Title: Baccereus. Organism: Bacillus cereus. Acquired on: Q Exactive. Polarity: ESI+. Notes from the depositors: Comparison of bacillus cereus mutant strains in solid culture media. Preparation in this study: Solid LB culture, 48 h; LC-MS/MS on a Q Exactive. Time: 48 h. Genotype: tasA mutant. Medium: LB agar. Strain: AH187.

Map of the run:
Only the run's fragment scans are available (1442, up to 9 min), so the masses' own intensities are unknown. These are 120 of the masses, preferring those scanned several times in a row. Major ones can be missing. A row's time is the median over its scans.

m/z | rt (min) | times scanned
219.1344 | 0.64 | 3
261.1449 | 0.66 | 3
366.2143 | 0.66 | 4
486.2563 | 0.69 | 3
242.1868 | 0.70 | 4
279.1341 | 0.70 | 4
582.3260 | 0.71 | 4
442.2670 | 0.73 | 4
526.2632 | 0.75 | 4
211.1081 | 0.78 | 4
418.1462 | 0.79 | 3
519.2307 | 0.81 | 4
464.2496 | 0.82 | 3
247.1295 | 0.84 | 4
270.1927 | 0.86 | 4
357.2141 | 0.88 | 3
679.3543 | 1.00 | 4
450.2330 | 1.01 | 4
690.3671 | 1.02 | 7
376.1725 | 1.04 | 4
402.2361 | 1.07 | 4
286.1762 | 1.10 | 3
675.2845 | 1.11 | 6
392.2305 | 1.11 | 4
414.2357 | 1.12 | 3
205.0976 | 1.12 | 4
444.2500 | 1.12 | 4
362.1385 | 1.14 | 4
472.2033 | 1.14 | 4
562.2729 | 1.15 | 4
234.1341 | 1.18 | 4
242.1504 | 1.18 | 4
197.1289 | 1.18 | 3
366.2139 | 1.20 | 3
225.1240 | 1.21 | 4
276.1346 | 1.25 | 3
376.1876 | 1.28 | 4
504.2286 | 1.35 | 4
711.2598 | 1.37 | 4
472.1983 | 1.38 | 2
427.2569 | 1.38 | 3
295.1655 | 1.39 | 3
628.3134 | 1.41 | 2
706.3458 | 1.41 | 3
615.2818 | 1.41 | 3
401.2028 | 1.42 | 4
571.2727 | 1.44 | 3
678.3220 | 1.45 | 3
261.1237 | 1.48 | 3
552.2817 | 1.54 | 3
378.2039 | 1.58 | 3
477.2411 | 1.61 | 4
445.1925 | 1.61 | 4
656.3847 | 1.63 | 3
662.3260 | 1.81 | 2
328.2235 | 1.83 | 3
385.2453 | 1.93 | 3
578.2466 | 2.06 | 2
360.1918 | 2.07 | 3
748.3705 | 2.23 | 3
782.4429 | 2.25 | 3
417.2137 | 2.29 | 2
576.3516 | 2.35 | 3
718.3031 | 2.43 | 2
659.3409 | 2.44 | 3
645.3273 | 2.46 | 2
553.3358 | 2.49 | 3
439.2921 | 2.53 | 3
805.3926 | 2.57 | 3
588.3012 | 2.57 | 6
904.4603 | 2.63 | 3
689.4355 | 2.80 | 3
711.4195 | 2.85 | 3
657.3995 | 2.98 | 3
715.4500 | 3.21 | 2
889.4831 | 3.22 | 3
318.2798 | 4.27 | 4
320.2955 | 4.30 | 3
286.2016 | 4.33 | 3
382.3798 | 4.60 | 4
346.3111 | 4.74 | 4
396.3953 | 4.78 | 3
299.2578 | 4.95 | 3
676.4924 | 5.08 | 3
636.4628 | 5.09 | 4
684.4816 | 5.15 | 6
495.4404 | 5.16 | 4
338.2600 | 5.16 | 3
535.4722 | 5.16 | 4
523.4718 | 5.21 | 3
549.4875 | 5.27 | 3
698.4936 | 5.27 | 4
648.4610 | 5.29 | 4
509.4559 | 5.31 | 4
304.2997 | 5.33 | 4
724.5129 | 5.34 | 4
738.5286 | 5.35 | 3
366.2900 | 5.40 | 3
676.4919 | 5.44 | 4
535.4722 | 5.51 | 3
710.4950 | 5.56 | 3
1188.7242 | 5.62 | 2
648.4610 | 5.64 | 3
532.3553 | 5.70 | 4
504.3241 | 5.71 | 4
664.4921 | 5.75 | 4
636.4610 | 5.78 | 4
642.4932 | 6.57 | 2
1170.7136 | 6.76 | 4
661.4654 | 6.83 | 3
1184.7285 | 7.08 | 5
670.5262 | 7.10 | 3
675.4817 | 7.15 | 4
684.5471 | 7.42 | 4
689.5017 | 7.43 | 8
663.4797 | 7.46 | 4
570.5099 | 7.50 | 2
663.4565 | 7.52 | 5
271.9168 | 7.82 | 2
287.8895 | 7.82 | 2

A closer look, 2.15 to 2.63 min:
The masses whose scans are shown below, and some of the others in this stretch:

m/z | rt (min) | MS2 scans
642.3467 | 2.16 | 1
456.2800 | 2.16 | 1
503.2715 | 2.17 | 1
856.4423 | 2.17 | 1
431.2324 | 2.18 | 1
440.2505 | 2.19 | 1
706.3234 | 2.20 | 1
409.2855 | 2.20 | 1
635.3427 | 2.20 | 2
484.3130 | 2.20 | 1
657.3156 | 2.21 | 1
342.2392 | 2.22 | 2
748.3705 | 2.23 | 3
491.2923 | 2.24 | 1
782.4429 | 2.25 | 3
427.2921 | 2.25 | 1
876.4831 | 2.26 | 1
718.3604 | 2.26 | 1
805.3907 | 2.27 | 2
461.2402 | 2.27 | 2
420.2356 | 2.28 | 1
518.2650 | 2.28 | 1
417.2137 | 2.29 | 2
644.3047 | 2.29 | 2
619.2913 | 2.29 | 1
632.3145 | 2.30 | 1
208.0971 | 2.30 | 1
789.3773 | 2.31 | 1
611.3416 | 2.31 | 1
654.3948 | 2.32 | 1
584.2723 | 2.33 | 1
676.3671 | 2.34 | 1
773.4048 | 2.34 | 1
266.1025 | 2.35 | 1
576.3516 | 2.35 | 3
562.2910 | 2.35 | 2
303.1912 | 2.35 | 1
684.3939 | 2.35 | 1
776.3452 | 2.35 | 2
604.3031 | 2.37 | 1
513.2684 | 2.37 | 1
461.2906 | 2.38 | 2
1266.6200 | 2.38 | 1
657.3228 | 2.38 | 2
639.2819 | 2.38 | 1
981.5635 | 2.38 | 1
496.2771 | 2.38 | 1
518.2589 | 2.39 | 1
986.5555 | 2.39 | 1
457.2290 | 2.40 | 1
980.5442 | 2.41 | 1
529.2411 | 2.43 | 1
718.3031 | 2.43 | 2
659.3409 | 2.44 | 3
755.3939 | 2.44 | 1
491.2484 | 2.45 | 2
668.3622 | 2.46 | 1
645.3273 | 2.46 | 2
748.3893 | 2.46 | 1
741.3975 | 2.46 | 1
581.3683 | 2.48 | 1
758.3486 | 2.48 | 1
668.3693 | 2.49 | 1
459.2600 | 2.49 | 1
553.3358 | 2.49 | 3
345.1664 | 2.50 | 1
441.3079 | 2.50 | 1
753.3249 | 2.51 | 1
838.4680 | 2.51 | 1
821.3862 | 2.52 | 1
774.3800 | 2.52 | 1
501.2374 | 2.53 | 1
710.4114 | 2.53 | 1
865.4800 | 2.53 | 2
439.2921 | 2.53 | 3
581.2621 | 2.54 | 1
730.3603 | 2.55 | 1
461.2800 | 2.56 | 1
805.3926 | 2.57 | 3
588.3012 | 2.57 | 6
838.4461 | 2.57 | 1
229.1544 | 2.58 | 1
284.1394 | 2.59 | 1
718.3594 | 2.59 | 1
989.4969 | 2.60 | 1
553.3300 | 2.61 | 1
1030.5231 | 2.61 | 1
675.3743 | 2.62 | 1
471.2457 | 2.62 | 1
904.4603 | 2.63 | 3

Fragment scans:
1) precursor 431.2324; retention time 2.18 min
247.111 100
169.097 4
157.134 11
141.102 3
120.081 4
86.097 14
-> Tentatively CCC(C)C(NC(=O)C(C)N)C(=O)N1CCCC1C(=O)NC(CCSC)C(=O)O or a related isomer (C19H34N4O5S, [M+H]+). Estimated probability 0.51.
Annotated peaks: 86.097 C5H12N+; 157.134 C8H17N2O+; 247.111 C10H19N2O3S+ (loss of C9H16N2O2)
Chance of each structure for C19H34N4O5S [M+H]+: CCC(C)C(NC(=O)C(C)N)C(=O)N1CCCC1C(=O)NC(CCSC)C(=O)O 35%; CSCCC(NC(=O)C1CCCN1C(=O)C(CC(C)C)NC(=O)C(C)N)C(=O)O 18%; none of these 47%

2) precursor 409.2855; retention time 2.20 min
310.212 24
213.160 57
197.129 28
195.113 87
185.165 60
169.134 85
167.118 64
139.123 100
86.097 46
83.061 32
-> Ranked ion formulas (unconfirmed): C26H37N2O2+ 0.57. If right, neutral C26H36N2O2, [M+H]+. Under C26H37N2O2+: fragment formulas: 213.160 C11H21N2O2+, 197.129 C10H17N2O2+, 195.113 C10H15N2O2+, 185.165 C10H21N2O+, 169.134 C9H17N2O+, 167.118 C9H15N2O+, 139.123 C8H15N2+, 86.097 C5H12N+, 83.061 C4H7N2+.

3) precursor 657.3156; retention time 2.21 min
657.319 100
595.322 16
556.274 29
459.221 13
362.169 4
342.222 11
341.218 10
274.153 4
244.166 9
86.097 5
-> Fragments with one fitting formula: 86.097 C5H12N+. Often a marker: 86.097 (leucine or isoleucine immonium); isomers are possible.

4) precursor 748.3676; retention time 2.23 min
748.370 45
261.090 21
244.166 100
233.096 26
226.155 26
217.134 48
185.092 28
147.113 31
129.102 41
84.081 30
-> Likely CSCCC(NC(=O)C(N)CCC(=O)O)C(=O)N1CCCC1C(=O)NC(Cc1ccccc1)C(=O)N1CCCC1C(=O)NC(CCCCN)C(=O)O or a close isomer (C35H53N7O9S, [M+H]+). Estimated probability 0.78.
Annotated peaks: 84.081 C5H10N+; 129.102 C6H13N2O+; 147.113 C6H15N2O2+; 185.092 C8H13N2O3+; 217.134 C13H17N2O+; 226.155 C11H20N3O2+; 244.166 C11H22N3O3+; 748.370 precursor

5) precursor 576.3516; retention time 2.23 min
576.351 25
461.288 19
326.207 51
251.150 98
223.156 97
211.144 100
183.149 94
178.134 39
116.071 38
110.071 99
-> C28H46N7O6+; most likely C28H45N7O6 as [M+H]+. No structure assigned. Estimated probability 1.00. Likely class: Polypeptides.
Annotated peaks: 110.071 C5H8N3+; 116.071 C5H10NO2+; 178.134 C10H16N3+; 183.149 C10H19N2O+; 211.144 C11H19N2O2+; 223.156 C11H19N4O+; 251.150 C12H19N4O2+; 326.207 C16H28N3O4+; 461.288 C23H37N6O4+ (loss of C5H9NO2); 576.351 precursor

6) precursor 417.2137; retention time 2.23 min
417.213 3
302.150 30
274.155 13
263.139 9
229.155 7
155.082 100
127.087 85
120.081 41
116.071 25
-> C21H29N4O5+; most likely C21H28N4O5 as [M+H]+. No structure assigned. Estimated probability 0.99. Likely class: Polypeptides.
Annotated peaks: 116.071 C5H10NO2+; 120.081 C8H10N+; 127.087 C6H11N2O+; 155.082 C7H11N2O2+; 229.155 C11H21N2O3+ (loss of C10H8N2O2); 263.139 C14H19N2O3+ (loss of C7H10N2O2); 274.155 C15H20N3O2+ (loss of C6H9NO3); 302.150 C16H20N3O3+ (loss of C5H9NO2); 417.213 precursor
Chance of each structure for C21H28N4O5 [M+H]+: NCC(=O)N1CCCC1C(=O)NC(Cc1ccccc1)C(=O)N1CCCC1C(=O)O (in silico) 21%; none of these 79%

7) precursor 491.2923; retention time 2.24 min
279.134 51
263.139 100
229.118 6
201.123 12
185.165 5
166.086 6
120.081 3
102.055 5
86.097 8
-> Ranked ion formulas (unconfirmed): C30H39N2O4+ 0.17. Fragments with one fitting formula: 86.097 C5H12N+.

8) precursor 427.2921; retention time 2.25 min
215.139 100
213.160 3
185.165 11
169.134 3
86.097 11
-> C21H39N4O5+; most likely C21H38N4O5 as [M+H]+. No structure assigned. Estimated probability 1.00.
Annotated peaks: 86.097 C5H12N+; 185.165 C10H21N2O+; 215.139 C10H19N2O3+

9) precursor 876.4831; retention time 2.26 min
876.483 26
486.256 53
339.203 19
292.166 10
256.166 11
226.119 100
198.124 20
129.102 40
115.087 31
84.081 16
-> C41H66N9O12+; most likely C41H65N9O12 as [M+H]+. No structure assigned. Estimated probability 0.95. Likely class: Carboxylic acids and derivatives.
Annotated peaks: 84.081 C5H10N+; 115.087 C5H11N2O+; 129.102 C6H13N2O+; 198.124 C9H16N3O2+; 226.119 C10H16N3O3+; 256.166 C12H22N3O3+; 292.166 C15H22N3O3+; 876.483 precursor

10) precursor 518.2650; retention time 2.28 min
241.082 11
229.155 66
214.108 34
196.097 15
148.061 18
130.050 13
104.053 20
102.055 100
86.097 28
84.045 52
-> C22H40N5O7S+; most likely C22H39N5O7S as [M+H]+. No structure assigned. Estimated probability 0.94.
Annotated peaks: 84.045 C4H6NO+; 86.097 C5H12N+; 102.055 C4H8NO2+; 104.053 C4H10NS+; 130.050 C5H8NO3+; 148.061 C5H10NO4+; 196.097 C10H14NO3+; 214.108 C10H16NO4+; 229.155 C11H21N2O3+; 241.082 C10H13N2O5+

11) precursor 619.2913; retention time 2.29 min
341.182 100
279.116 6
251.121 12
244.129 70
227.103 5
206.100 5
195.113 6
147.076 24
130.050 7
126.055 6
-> C29H43N6O7S+; most likely C29H42N6O7S as [M+H]+. No structure assigned. Estimated probability 0.98.
Annotated peaks: 126.055 C6H8NO2+; 130.050 C5H8NO3+; 147.076 C5H11N2O3+; 195.113 C10H15N2O2+; 206.100 C12H16NS+; 227.103 C10H15N2O4+; 244.129 C10H18N3O4+; 251.121 C13H19N2OS+; 279.116 C14H19N2O2S+; 341.182 C15H25N4O5+
Chance of each structure for C29H42N6O7S [M+H]+: CSCCC(N)C(=O)NC(Cc1ccccc1)C(=O)N1CCCC1C(=O)N1CCCC1C(=O)NC(CCC(N)=O)C(=O)O (in silico) 22%; none of these 78%

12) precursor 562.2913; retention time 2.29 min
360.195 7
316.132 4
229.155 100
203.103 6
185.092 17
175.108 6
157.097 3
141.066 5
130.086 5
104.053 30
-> C24H44N5O8S+; most likely C24H43N5O8S as [M+H]+. No structure assigned. Estimated probability 0.92.
Annotated peaks: 104.053 C4H10NS+; 130.086 C6H12NO2+; 141.066 C6H9N2O2+; 175.108 C7H15N2O3+; 185.092 C8H13N2O3+; 203.103 C8H15N2O4+; 229.155 C11H21N2O3+; 360.195 C16H30N3O4S+
Chance of each structure for C24H43N5O8S [M+H]+: CSCCC(NC(=O)C(NC(=O)C(N)C(C)O)C(C)O)C(=O)N1CCCC1C(=O)NC(CC(C)C)C(=O)O (in silico) 7%; CCC(C)C(NC(=O)C1CCCN1C(=O)C(CCSC)NC(=O)C(NC(=O)C(N)C(C)O)C(C)O)C(=O)O (in silico) 5%; none of these 88%

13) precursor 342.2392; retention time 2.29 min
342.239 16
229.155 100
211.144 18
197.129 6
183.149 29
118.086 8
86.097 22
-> C17H31N3O4, seen as [M+H]+. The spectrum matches diprotin A, CCC(C)C(N)C(=O)N1CCCC1C(=O)NC(C(=O)O)C(C)CC (MSI level 2). Stereochemistry is not determined.
Annotated peaks: 86.097 C5H12N+; 183.149 C10H19N2O+ (loss of C7H13NO3); 211.144 C11H19N2O2+ (loss of C6H13NO2); 229.155 C11H21N2O3+ (loss of C6H11NO); 342.239 precursor

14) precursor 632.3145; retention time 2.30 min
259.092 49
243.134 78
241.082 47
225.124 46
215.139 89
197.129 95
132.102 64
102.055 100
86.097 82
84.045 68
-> C27H46N5O12+; most likely C27H45N5O12 as [M+H]+. No structure assigned. Estimated probability 0.99. Likely class: Carboxylic acids and derivatives.
Annotated peaks: 84.045 C4H6NO+; 86.097 C5H12N+; 102.055 C4H8NO2+; 132.102 C6H14NO2+; 197.129 C10H17N2O2+; 215.139 C10H19N2O3+; 225.124 C11H17N2O3+; 241.082 C10H13N2O5+; 243.134 C11H19N2O4+; 259.092 C10H15N2O6+

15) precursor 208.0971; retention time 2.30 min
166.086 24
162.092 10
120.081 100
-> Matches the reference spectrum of N-acetylphenylalanine. Formula C11H13NO3, ion [M+H]+, structure C(C)(=O)NC(Cc1ccccc1)C(=O)O.
Annotated peaks: 120.081 C8H10N+ phenylalanine immonium; 162.092 C10H12NO+ (loss of CH2O2); 166.086 C9H12NO2+ (loss of C2H2O)

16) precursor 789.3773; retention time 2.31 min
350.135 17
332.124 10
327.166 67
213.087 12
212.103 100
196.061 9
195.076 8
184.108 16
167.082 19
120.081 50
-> C36H53N8O12+; most likely C36H52N8O12 as [M+H]+. No structure assigned. Estimated probability 0.98.
Annotated peaks: 120.081 C8H10N+; 167.082 C8H11N2O2+; 184.108 C8H14N3O2+; 195.076 C9H11N2O3+; 196.061 C9H10NO4+; 212.103 C9H14N3O3+; 213.087 C9H13N2O4+; 332.124 C16H18N3O5+

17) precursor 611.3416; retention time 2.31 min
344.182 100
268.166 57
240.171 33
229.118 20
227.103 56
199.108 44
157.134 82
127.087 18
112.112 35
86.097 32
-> C28H47N6O9+; most likely C28H46N6O9 as [M+H]+. No structure assigned. Estimated probability 0.76.
Annotated peaks: 86.097 C5H12N+; 112.112 C7H14N+; 127.087 C6H11N2O+; 157.134 C8H17N2O+; 199.108 C9H15N2O3+; 227.103 C10H15N2O4+; 229.118 C10H17N2O4+; 240.171 C12H22N3O2+; 268.166 C13H22N3O3+; 344.182 C15H26N3O6+

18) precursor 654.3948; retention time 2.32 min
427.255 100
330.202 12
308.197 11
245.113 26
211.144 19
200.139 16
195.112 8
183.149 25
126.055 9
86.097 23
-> Fragments with one fitting formula: 126.055 C6H8NO2+, 86.097 C5H12N+. Often a marker: 86.097 (leucine or isoleucine immonium); isomers are possible.

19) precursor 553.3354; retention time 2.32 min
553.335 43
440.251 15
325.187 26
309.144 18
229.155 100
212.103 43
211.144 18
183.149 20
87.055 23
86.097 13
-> C26H45N6O7+; most likely C26H44N6O7 as [M+H]+. No structure assigned. Estimated probability 0.98.
Annotated peaks: 86.097 C5H12N+; 87.055 C3H7N2O+; 183.149 C10H19N2O+; 211.144 C11H19N2O2+; 212.103 C9H14N3O3+; 229.155 C11H21N2O3+; 309.144 C15H21N2O5+; 325.187 C15H25N4O4+; 440.251 C20H34N5O6+ (loss of C6H11NO); 553.335 precursor

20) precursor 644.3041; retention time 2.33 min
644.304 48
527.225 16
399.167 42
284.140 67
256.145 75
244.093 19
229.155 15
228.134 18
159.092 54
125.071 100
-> C30H42N7O9+; most likely C30H41N7O9 as [M+H]+. No structure assigned. Estimated probability 0.99. Likely class: Polypeptides.
Annotated peaks: 125.071 C6H9N2O+; 159.092 C10H11N2+; 228.134 C10H18N3O3+; 229.155 C11H21N2O3+; 244.093 C9H14N3O5+; 256.145 C15H18N3O+; 284.140 C16H18N3O2+; 527.225 C25H31N6O7+ (loss of C5H11NO2); 644.304 precursor
Chance of each structure for C30H41N7O9 [M+H]+: CC(C)C(NC(=O)C(CCC(N)=O)NC(=O)C(CC(=O)O)NC(=O)C(Cc1c[nH]c2ccccc12)NC(=O)C1CCCN1)C(=O)O (in silico) 20%; none of these 80%

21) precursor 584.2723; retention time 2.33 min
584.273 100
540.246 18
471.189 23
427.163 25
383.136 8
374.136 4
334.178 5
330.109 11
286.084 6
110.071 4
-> Comes out with scan 12, and the two masses fit one molecule, C24H43N5O8S, as [M+H]+ there and [M+Na]+ here. So this ion is probably C24H43N5NaO8S+.
Annotated peaks: 110.071 C5H8N3+; 383.136 C14H24N4NaO5S+; 427.163 C16H28N4NaO6S+ (loss of C8H15NO2); 471.189 C18H32N4NaO7S+ (loss of C6H11NO); 540.246 C22H39N5NaO7S+ (loss of C2H4O); 584.273 precursor

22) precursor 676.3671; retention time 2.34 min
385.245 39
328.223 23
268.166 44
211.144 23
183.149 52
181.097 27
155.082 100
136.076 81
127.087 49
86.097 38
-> C32H50N7O9+; most likely C32H49N7O9 as [M+H]+. No structure assigned. Estimated probability 0.89.
Annotated peaks: 86.097 C5H12N+; 127.087 C6H11N2O+; 136.076 C8H10NO+; 155.082 C7H11N2O2+; 181.097 C9H13N2O2+; 183.149 C10H19N2O+; 211.144 C11H19N2O2+; 268.166 C13H22N3O3+; 328.223 C16H30N3O4+

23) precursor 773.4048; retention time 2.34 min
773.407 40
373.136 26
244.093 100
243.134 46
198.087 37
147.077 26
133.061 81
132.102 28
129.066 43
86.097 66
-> C33H57N8O13+; most likely C33H56N8O13 as [M+H]+. No structure assigned. Estimated probability 0.94.
Annotated peaks: 86.097 C5H12N+; 129.066 C5H9N2O2+; 132.102 C6H14NO2+; 133.061 C4H9N2O3+; 147.077 C5H11N2O3+; 198.087 C8H12N3O3+; 243.134 C11H19N2O4+; 244.093 C9H14N3O5+; 773.407 precursor

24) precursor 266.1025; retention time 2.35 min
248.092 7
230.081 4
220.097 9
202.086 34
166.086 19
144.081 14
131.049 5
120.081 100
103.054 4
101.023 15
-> Likely N-succinyl-phenylalanine, O=C(O)CCC(=O)NC(Cc1ccccc1)C(=O)O (C13H15NO5, [M+H]+). Estimated probability 0.74. Likely class: Carboxylic acids and derivatives.
Annotated peaks: 101.023 C4H5O3+ from *C(=O)CCC(=O)O; 120.081 C8H10N+ phenylalanine immonium; 131.049 C9H7O+ (loss of C4H9NO4); 144.081 C10H10N+ (loss of C3H6O5); 166.086 C9H12NO2+ from *NC(Cc1ccccc1)C(=O)O; 202.086 C12H12NO2+ (loss of CH2O2 + H2O); 220.097 C12H14NO3+ (loss of CH2O2); 230.081 C13H12NO3+ (loss of 2 H2O); 248.092 C13H14NO4+ (loss of H2O)
Chance of each structure for C13H15NO5 [M+H]+: N-succinyl-phenylalanine, O=C(O)CCC(=O)NC(Cc1ccccc1)C(=O)O 74%; none of these 26%

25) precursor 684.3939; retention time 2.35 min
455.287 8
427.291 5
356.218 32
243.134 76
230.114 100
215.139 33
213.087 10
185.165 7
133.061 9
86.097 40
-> C31H54N7O10+; most likely C31H53N7O10 as [M+H]+. No structure assigned. Estimated probability 0.97. Likely class: Carboxylic acids and derivatives.
Annotated peaks: 86.097 C5H12N+; 133.061 C4H9N2O3+; 185.165 C10H21N2O+; 213.087 C9H13N2O4+; 215.139 C10H19N2O3+; 230.114 C9H16N3O4+; 243.134 C11H19N2O4+

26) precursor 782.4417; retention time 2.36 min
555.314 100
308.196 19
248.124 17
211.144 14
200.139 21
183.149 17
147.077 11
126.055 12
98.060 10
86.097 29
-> C35H60N9O11+; most likely C35H59N9O11 as [M+H]+. No structure assigned. Estimated probability 0.98. Likely class: Polypeptides.
Annotated peaks: 86.097 C5H12N+; 98.060 C5H8NO+; 126.055 C6H8NO2+; 147.077 C5H11N2O3+; 183.149 C10H19N2O+; 200.139 C9H18N3O2+; 211.144 C11H19N2O2+; 248.124 C9H18N3O5+; 308.196 C16H26N3O3+; 555.314 C25H43N6O8+
Chance of each structure for C35H59N9O11 [M+H]+: CCC(C)C(NC(=O)C(N)CC(N)=O)C(=O)N1CCCC1C(=O)N1CCCC1C(=O)NC(CC(C)C)C(=O)NC(C(=O)NC(CCC(N)=O)C(=O)O)C(C)O 43%; none of these 57%

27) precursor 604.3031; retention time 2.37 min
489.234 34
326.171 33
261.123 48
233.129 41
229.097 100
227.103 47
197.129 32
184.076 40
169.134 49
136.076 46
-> Ranked ion formulas (unconfirmed): C34H42N3O7+ 0.12. Fragments with one fitting formula: 169.134 C9H17N2O+, 136.076 C8H10NO+. Often a marker: 136.076 (tyrosine immonium); isomers are possible.

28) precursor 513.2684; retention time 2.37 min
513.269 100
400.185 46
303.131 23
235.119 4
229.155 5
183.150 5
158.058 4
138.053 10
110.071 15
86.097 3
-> C25H38N4NaO6+; most likely C25H38N4O6 as [M+Na]+. No structure assigned. Estimated probability 0.96. Likely class: Carboxylic acids and derivatives.
Annotated peaks: 86.097 C5H12N+; 110.071 C5H8N3+; 138.053 C5H9NNaO2+; 158.058 C8H9NNaO+; 183.150 C10H19N2O+; 229.155 C11H21N2O3+; 235.119 C11H15N4O2+; 400.185 C19H27N3NaO5+ (loss of C6H11NO); 513.269 precursor
Chance of each structure for C25H38N4O6 [M+Na]+: tyrosyl-l-valyl-l-prolyl-l-leucine, CC(C)CC(NC(=O)C1CCCN1C(=O)C(NC(=O)C(N)Cc1ccc(O)cc1)C(C)C)C(=O)O 20%; CCC(C)C(NC(=O)C1CCCN1C(=O)C(NC(=O)C(N)Cc1ccc(O)cc1)C(C)C)C(=O)O (in silico) 3%; none of these 77%

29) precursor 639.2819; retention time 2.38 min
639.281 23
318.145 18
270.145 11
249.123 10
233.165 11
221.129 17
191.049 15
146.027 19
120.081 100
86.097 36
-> C28H43N6O9S+; most likely C28H42N6O9S as [M+H]+. No structure assigned. Estimated probability 0.96. Likely class: Carboxylic acids and derivatives.
Annotated peaks: 86.097 C5H12N+; 120.081 C8H10N+; 146.027 C5H8NO2S+; 221.129 C12H17N2O2+; 233.165 C14H21N2O+; 249.123 C13H17N2O3+; 270.145 C12H20N3O4+; 639.281 precursor

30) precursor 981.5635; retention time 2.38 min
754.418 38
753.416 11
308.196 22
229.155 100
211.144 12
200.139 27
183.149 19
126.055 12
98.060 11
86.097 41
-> Fragments with one fitting formula: 126.055 C6H8NO2+, 98.060 C5H8NO+, 86.097 C5H12N+. Often a marker: 86.097 (leucine or isoleucine immonium); isomers are possible.

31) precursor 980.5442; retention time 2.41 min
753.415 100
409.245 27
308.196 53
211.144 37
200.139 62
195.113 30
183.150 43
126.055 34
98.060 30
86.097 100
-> Fragments with one fitting formula: 126.055 C6H8NO2+, 98.060 C5H8NO+, 86.097 C5H12N+. Often a marker: 86.097 (leucine or isoleucine immonium); isomers are possible.

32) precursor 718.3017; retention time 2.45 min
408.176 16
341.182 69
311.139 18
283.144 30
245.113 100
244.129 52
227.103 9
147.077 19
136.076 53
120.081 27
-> Fragments with one fitting formula: 147.077 C5H11N2O3+, 136.076 C8H10NO+, 120.081 C8H10N+. Often a marker: 136.076 (tyrosine immonium), 120.081 (phenylalanine immonium); isomers are possible.

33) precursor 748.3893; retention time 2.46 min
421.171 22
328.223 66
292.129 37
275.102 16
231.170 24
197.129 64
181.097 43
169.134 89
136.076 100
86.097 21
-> Tentatively CC(C)CC(NC(=O)C(NC(=O)C1CCCN1C(=O)C(CCC(=O)O)NC(=O)C(CCC(N)=O)NC(=O)C(N)Cc1ccc(O)cc1)C(C)C)C(=O)O or a related isomer (C35H53N7O11, [M+H]+). Estimated probability 0.52. Likely class: Carboxylic acids and derivatives.
Annotated peaks: 86.097 C5H12N+; 136.076 C8H10NO+; 169.134 C9H17N2O+; 181.097 C9H13N2O2+; 197.129 C10H17N2O2+; 231.170 C11H23N2O3+; 275.102 C14H15N2O4+; 292.129 C14H18N3O4+; 328.223 C16H30N3O4+
Chance of each structure for C35H53N7O11 [M+H]+: CC(C)CC(NC(=O)C(NC(=O)C1CCCN1C(=O)C(CCC(=O)O)NC(=O)C(CCC(N)=O)NC(=O)C(N)Cc1ccc(O)cc1)C(C)C)C(=O)O 37%; none of these 63%

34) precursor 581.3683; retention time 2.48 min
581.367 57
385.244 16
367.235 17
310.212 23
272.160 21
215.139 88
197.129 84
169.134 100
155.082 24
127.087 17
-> Tentatively CC(C)CC(NC(=O)C(NC(=O)C1CCCN1)C(C)C)C(=O)NCC(=O)N1CCCC1C(=O)NC(C(=O)O)C(C)C or a related isomer (C28H48N6O7, [M+H]+). Estimated probability 0.50. Likely class: Polypeptides.
Annotated peaks: 127.087 C6H11N2O+; 155.082 C7H11N2O2+; 169.134 C9H17N2O+; 197.129 C10H17N2O2+; 215.139 C10H19N2O3+; 272.160 C12H22N3O4+; 310.212 C16H28N3O3+; 367.235 C18H31N4O4+; 385.244 C18H33N4O5+ (loss of C10H16N2O2); 581.367 precursor
Chance of each structure for C28H48N6O7 [M+H]+: CC(C)CC(NC(=O)C(NC(=O)C1CCCN1)C(C)C)C(=O)NCC(=O)N1CCCC1C(=O)NC(C(=O)O)C(C)C 19%; none of these 81%

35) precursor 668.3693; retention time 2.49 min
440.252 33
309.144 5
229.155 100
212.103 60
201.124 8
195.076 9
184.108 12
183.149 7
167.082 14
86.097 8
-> Fragments with one fitting formula: 167.082 C8H11N2O2+, 86.097 C5H12N+.

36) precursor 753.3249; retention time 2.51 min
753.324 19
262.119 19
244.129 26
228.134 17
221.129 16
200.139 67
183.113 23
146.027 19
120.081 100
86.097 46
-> Fragments with one fitting formula: 120.081 C8H10N+, 86.097 C5H12N+. Often a marker: 120.081 (phenylalanine immonium), 86.097 (leucine or isoleucine immonium); isomers are possible.

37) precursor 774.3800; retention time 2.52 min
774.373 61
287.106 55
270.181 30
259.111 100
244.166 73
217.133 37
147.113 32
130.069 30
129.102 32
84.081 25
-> Fragments with one fitting formula: 147.113 C6H15N2O2+, 129.102 C6H13N2O+, 84.081 C5H10N+. Often a marker: 84.081 (lysine or pipecolate immonium); isomers are possible.

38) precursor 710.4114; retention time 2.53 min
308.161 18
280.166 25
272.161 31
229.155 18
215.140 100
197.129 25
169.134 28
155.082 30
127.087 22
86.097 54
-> Tentatively CC(C)CC(NC(=O)C(NC(=O)C1CCCN1C(=O)C(N)CCC(=O)O)C(C)C)C(=O)NCC(=O)N1CCCC1C(=O)NC(C(=O)O)C(C)C or a related isomer (C33H55N7O10, [M+H]+). Estimated probability 0.59.
Annotated peaks: 86.097 C5H12N+; 127.087 C6H11N2O+; 155.082 C7H11N2O2+; 169.134 C9H17N2O+; 197.129 C10H17N2O2+; 215.140 C10H19N2O3+; 229.155 C11H21N2O3+; 272.161 C12H22N3O4+; 280.166 C14H22N3O3+

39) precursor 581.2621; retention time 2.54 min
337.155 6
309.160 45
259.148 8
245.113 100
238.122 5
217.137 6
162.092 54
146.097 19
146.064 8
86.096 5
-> Fragments with one fitting formula: 146.097 C10H12N+, 86.096 C5H12N+.

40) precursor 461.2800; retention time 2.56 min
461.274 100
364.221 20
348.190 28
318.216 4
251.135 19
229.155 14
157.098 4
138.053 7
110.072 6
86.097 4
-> Fragments with one fitting formula: 157.098 C7H13N2O2+, 110.072 C5H8N3+, 86.097 C5H12N+. Often a marker: 110.072 (histidine immonium); isomers are possible.

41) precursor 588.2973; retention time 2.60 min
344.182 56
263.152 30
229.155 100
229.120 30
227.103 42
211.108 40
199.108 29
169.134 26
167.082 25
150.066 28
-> Fragments with one fitting formula: 169.134 C9H17N2O+, 167.082 C8H11N2O2+.

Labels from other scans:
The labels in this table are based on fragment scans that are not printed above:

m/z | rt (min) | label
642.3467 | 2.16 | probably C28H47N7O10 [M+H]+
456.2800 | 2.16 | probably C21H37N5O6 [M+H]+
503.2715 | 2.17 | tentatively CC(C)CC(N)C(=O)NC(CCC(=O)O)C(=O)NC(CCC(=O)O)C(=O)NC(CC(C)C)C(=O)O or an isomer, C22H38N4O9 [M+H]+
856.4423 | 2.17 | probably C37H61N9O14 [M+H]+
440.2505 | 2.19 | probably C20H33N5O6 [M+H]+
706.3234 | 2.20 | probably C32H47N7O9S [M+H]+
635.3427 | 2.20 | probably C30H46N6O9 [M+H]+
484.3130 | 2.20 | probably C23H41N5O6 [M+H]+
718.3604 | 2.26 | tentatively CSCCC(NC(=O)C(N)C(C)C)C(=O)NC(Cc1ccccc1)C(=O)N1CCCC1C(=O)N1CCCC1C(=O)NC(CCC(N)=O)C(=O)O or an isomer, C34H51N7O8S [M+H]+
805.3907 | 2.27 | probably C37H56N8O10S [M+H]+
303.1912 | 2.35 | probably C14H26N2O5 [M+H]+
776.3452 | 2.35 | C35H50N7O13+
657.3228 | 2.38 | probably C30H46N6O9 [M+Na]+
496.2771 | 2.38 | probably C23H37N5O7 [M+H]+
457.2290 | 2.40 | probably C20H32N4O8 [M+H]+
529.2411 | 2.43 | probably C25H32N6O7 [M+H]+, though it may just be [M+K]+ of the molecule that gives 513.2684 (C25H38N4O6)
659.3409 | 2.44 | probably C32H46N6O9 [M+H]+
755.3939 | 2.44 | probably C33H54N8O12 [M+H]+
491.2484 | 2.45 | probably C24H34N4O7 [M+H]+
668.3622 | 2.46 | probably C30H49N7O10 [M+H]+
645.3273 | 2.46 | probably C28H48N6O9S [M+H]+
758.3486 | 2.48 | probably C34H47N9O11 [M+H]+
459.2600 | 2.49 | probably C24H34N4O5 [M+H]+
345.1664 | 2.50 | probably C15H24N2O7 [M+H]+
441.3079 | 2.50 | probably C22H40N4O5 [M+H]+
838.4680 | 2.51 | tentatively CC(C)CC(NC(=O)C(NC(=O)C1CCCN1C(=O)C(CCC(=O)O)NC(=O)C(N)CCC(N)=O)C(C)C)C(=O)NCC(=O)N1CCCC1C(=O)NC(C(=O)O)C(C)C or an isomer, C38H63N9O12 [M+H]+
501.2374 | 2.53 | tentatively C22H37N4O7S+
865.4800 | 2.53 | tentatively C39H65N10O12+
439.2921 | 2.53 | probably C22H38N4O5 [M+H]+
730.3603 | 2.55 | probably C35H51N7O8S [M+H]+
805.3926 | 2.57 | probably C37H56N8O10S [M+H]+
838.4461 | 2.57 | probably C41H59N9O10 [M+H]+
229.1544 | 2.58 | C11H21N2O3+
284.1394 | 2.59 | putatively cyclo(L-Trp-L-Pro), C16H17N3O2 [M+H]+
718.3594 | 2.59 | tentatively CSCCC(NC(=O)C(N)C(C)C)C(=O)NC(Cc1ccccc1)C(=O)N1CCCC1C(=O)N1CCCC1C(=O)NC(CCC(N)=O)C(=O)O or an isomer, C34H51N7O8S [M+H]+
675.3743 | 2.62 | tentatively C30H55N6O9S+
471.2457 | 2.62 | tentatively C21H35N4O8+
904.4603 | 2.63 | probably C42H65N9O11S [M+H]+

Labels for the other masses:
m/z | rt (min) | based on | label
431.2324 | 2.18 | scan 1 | tentatively CCC(C)C(NC(=O)C(C)N)C(=O)N1CCCC1C(=O)NC(CCSC)C(=O)O or an isomer, C19H34N4O5S [M+H]+
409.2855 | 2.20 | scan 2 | no label
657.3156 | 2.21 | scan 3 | no label
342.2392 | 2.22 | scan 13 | putatively diprotin A or an isomer, C17H31N3O4 [M+H]+
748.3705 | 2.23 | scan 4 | likely CSCCC(NC(=O)C(N)CCC(=O)O)C(=O)N1CCCC1C(=O)NC(Cc1ccccc1)C(=O)N1CCCC1C(=O)NC(CCCCN)C(=O)O or an isomer, C35H53N7O9S [M+H]+
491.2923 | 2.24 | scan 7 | no label
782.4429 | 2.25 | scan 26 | probably C35H59N9O11 [M+H]+
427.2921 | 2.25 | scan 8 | probably C21H38N4O5 [M+H]+
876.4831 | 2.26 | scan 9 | probably C41H65N9O12 [M+H]+
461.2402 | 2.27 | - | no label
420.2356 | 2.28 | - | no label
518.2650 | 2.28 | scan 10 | probably C22H39N5O7S [M+H]+
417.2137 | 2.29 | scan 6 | probably C21H28N4O5 [M+H]+
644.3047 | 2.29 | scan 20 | probably C30H41N7O9 [M+H]+
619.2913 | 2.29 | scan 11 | probably C29H42N6O7S [M+H]+
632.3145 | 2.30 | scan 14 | probably C27H45N5O12 [M+H]+
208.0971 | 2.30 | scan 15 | putatively N-acetylphenylalanine, C11H13NO3 [M+H]+
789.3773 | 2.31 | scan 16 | probably C36H52N8O12 [M+H]+
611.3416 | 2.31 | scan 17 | probably C28H46N6O9 [M+H]+
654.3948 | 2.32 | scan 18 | no label
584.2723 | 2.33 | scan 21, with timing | probably [M+Na]+ of the molecule that gives 562.2910 (C24H43N5O8S)
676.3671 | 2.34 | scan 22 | probably C32H49N7O9 [M+H]+
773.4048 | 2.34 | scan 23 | probably C33H56N8O13 [M+H]+
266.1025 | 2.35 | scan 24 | likely N-succinyl-phenylalanine, C13H15NO5 [M+H]+
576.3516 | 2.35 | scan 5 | probably C28H45N7O6 [M+H]+
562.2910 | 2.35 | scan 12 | probably C24H43N5O8S [M+H]+
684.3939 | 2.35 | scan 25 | probably C31H53N7O10 [M+H]+
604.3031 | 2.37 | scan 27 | no label
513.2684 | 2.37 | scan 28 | probably C25H38N4O6 [M+Na]+
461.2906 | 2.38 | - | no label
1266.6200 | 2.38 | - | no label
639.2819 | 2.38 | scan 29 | probably C28H42N6O9S [M+H]+
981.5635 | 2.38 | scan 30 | no label
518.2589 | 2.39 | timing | probably [M+Na]+ of the molecule that gives 496.2771 (C23H37N5O7)
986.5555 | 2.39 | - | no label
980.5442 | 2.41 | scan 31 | no label
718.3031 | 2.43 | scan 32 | no label
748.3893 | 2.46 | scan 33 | tentatively CC(C)CC(NC(=O)C(NC(=O)C1CCCN1C(=O)C(CCC(=O)O)NC(=O)C(CCC(N)=O)NC(=O)C(N)Cc1ccc(O)cc1)C(C)C)C(=O)O or an isomer, C35H53N7O11 [M+H]+
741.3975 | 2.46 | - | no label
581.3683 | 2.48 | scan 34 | tentatively CC(C)CC(NC(=O)C(NC(=O)C1CCCN1)C(C)C)C(=O)NCC(=O)N1CCCC1C(=O)NC(C(=O)O)C(C)C or an isomer, C28H48N6O7 [M+H]+
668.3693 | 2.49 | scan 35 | no label
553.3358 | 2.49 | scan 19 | probably C26H44N6O7 [M+H]+
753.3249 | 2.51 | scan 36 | no label
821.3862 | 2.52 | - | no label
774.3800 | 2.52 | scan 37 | no label
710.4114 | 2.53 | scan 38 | tentatively CC(C)CC(NC(=O)C(NC(=O)C1CCCN1C(=O)C(N)CCC(=O)O)C(C)C)C(=O)NCC(=O)N1CCCC1C(=O)NC(C(=O)O)C(C)C or an isomer, C33H55N7O10 [M+H]+
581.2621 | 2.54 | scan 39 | no label
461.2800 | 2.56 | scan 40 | no label
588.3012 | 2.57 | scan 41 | no label
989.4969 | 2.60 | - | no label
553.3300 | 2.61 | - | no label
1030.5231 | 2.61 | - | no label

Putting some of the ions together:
- At 2.35 min, 2 masses probably come from one molecule, C24H43N5O8S: 562.2910 [M+H]+ and 584.2723 [M+Na]+.
- At 2.38 min, 2 masses probably come from one molecule, C23H37N5O7: 496.2771 [M+H]+ and 518.2589 [M+Na]+.